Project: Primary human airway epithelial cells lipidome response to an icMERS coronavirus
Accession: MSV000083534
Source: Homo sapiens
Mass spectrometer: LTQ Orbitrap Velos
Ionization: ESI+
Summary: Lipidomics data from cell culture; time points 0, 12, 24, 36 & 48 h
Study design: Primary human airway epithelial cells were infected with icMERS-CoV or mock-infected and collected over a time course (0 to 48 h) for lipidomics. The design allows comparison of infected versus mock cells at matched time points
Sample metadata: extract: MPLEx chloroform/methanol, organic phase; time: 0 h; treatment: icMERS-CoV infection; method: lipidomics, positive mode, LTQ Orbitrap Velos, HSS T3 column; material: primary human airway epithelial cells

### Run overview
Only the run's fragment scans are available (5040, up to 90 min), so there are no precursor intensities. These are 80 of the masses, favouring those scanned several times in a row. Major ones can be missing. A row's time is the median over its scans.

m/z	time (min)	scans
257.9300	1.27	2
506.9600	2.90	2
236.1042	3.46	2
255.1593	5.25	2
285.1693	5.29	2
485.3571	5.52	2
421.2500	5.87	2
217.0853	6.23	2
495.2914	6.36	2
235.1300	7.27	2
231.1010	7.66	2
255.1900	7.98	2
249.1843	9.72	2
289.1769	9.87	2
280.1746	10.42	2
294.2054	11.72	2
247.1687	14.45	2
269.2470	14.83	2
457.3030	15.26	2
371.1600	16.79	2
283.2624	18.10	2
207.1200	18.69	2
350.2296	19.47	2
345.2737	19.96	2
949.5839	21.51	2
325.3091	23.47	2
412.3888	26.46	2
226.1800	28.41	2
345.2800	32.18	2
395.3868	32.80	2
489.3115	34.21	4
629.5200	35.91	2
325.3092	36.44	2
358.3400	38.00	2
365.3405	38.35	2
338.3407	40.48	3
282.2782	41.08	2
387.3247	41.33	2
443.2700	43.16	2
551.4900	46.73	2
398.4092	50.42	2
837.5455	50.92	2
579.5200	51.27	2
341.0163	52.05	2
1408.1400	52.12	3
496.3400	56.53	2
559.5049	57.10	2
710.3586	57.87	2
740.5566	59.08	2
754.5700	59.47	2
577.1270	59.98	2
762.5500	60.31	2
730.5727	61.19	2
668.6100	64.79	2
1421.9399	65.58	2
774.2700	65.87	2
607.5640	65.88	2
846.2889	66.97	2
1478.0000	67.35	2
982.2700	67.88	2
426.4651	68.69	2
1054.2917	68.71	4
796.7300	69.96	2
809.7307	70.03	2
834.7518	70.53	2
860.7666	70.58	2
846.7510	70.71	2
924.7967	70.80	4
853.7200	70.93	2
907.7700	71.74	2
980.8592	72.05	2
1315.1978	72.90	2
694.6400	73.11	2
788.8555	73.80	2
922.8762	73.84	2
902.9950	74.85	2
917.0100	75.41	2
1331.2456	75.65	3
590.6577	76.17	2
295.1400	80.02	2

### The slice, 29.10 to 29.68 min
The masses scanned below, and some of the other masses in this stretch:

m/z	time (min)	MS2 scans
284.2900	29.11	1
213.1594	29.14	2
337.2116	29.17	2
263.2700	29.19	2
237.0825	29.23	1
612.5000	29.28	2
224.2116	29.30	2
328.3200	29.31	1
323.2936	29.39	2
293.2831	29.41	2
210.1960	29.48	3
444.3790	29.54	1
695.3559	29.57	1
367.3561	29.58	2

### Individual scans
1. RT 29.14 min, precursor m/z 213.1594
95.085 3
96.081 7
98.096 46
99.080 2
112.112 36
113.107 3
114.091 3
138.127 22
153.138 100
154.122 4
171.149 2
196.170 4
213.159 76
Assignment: C11H21N2O2+; most likely C11H20N2O2 as [M+H]+. No structure assigned. Confidence 0.90.
Peaks: 213.159 = C11H21N2O2+ (precursor) | 153.138 = C9H17N2+ | 138.127 = C9H16N+ | 112.112 = C7H14N+ | 98.096 = C6H12N+ | 96.081 = C6H10N+

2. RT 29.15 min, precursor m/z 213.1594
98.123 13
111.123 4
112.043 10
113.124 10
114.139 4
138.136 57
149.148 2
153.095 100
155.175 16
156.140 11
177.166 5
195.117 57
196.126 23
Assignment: Composition C11H21N2O2+; not identified further. This scan alone may not settle the call. Some main peaks are unassigned, so the spectrum may be mixed.

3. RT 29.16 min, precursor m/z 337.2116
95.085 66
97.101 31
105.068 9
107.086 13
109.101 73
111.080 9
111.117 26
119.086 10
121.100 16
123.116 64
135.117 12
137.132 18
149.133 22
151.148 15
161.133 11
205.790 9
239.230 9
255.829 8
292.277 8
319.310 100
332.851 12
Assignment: Small ions: 161.133 C12H17+, 151.148 C11H19+, 149.133 C11H17+, 137.132 C10H17+, 135.117 C10H15+, 123.116 C9H15+, 121.100 C9H13+, 119.086 C9H11+, 111.117 C8H15+, 109.101 C8H13+, 107.086 C8H11+, 97.101 C7H13+, 95.085 C7H11+.

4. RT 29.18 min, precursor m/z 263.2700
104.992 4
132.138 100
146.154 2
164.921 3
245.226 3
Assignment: Best ion formula, uncertain: C14H35N2O2+. Confidence 0.74.
Peaks: 132.138 = C7H18NO+

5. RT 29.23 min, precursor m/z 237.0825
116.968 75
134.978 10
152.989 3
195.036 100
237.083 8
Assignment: Likely inorganic or metal-containing ion. Confidence 0.93.

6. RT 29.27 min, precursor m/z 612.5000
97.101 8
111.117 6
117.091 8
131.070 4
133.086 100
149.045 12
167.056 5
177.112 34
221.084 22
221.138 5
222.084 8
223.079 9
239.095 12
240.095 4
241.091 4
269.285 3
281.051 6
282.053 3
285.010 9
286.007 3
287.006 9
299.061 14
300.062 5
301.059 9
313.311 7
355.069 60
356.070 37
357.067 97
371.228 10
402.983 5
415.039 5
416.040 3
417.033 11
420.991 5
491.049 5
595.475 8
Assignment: C32H70NO9+; most likely C32H66O9 as [M+NH4]+. No structure assigned. Some main peaks are unassigned, so the spectrum may be mixed.

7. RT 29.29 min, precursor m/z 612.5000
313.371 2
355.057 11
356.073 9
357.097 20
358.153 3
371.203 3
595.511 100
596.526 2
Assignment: Composition C32H70NO9+; not identified further. This scan alone may not settle the call. Some main peaks are unassigned, so the spectrum may be mixed.

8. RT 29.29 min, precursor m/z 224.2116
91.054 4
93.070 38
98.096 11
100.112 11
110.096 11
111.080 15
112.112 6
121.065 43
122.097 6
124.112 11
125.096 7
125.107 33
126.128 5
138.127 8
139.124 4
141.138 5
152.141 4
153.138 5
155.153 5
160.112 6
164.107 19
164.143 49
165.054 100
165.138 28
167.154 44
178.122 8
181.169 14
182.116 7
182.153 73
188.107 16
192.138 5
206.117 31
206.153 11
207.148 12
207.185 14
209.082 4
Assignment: Best ion formula, uncertain: C13H26N3+. The call may need more than this one scan.

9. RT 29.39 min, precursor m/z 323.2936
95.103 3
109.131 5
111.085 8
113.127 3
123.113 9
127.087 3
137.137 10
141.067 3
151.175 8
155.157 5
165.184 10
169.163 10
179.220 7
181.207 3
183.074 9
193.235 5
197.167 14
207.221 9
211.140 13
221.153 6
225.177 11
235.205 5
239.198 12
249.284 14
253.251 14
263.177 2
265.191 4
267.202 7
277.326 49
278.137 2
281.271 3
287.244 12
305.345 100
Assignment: Composition C21H39O2+; not identified further. This scan alone may not settle the call. Some main peaks are unassigned, so the spectrum may be mixed.

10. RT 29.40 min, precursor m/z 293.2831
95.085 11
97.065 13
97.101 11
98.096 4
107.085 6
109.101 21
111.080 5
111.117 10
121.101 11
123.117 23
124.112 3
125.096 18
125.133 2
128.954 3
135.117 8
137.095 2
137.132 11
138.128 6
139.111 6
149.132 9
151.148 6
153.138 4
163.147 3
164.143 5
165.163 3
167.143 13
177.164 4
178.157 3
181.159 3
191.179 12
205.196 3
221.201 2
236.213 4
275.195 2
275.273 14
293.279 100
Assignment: Mass differences fit H2O to 275.273. Small ions: 167.143 C11H19O+, 163.147 C12H19+, 151.148 C11H19+, 149.132 C11H17+, 139.111 C9H15O+, 137.132 C10H17+, 135.117 C10H15+, 125.133 C9H17+, 125.096 C8H13O+, 123.117 C9H15+, 121.101 C9H13+, 111.117 C8H15+, 111.080 C7H11O+, 109.101 C8H13+, 107.085 C8H11+, 97.101 C7H13+, 97.065 C6H9O+, 95.085 C7H11+.

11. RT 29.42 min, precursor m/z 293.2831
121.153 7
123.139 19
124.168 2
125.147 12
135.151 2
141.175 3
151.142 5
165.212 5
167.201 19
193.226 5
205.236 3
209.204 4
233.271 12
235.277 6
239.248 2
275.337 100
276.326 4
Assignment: Composition C20H37O+; not identified further. This scan alone may not settle the call. Some main peaks are unassigned, so the spectrum may be mixed.

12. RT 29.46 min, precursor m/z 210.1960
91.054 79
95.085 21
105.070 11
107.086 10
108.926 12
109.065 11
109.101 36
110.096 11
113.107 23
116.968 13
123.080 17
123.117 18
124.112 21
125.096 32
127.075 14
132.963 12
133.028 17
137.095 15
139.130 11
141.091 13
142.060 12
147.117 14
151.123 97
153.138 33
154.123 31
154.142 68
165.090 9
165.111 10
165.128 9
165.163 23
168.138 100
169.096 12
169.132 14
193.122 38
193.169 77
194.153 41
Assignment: Composition C12H24N3+; not identified further. This scan alone may not settle the call.

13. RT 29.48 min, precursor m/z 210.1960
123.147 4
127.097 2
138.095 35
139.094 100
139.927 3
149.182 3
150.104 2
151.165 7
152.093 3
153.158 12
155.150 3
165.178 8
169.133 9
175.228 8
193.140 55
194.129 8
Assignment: Composition C12H24N3+; not identified further. This scan alone may not settle the call. Some main peaks are unassigned, so the spectrum may be mixed.

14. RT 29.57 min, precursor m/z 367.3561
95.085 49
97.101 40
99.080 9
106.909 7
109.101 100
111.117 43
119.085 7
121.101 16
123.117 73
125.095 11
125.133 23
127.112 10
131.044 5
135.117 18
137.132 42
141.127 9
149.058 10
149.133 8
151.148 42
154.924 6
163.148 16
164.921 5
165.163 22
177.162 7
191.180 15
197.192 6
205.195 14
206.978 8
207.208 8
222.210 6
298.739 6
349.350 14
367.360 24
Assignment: C24H47O2+; most likely C24H46O2 as [M+H]+. No structure assigned. Confidence 0.95.
Peaks: 367.360 = C24H47O2+ (precursor) | 191.180 = C14H23+ | 165.163 = C12H21+ | 163.148 = C12H19+ | 151.148 = C11H19+ | 149.133 = C11H17+ | 141.127 = C9H17O+ | 137.132 = C10H17+ | 135.117 = C10H15+ | 127.112 = C8H15O+ | 125.133 = C9H17+ | 125.095 = C8H13O+ | 123.117 = C9H15+ | 121.101 = C9H13+ | 119.085 = C9H11+ | 111.117 = C8H15+ | 109.101 = C8H13+ | 99.080 = C6H11O+ | 97.101 = C7H13+ | 95.085 = C7H11+

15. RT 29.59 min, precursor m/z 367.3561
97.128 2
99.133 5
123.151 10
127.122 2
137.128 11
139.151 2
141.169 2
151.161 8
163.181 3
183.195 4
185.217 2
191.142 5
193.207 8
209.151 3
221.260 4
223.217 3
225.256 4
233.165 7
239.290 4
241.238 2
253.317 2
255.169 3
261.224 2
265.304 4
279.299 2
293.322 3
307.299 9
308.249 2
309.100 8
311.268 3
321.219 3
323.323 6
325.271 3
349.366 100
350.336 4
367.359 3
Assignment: Best ion formula, uncertain: C24H47O2+. Some main peaks are unassigned, so the spectrum may be mixed.

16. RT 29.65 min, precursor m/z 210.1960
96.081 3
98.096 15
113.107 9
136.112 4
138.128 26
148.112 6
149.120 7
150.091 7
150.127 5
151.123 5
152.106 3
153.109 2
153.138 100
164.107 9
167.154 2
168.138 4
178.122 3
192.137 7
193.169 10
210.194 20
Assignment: C12H24N3+; most likely C12H23N3 as [M+H]+. No structure assigned. Confidence 0.85.
Peaks: 210.194 = C12H24N3+ (precursor) | 193.169 = C12H21N2+ | 153.138 = C9H17N2+ | 151.123 = C9H15N2+ | 150.127 = C10H16N+ | 138.128 = C9H16N+ | 113.107 = C6H13N2+ | 98.096 = C6H12N+

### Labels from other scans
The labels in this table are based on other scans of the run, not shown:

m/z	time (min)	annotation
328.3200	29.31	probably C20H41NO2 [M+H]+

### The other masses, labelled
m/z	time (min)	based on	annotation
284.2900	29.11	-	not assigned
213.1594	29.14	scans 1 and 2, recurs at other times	probably C11H20N2O2 [M+H]+ (perhaps background, or a peak's tail)
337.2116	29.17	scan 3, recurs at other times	not assigned (perhaps background, or a peak's tail)
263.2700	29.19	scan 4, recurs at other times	tentatively C14H35N2O2+ (perhaps background, or a peak's tail)
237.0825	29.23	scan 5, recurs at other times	probably an inorganic or metal-containing ion (perhaps background, or a peak's tail)
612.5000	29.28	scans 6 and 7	probably C32H66O9 [M+NH4]+ (the spectrum may be mixed)
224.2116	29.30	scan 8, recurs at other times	tentatively C13H26N3+ (perhaps background, or a peak's tail)
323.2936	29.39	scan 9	probably C21H39O2+ (the spectrum may be mixed)
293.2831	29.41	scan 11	probably C20H37O+ (the spectrum may be mixed)
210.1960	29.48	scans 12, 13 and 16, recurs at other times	probably C12H23N3 [M+H]+ (perhaps background, or a peak's tail)
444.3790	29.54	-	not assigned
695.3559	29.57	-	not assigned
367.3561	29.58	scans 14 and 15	probably C24H46O2 [M+H]+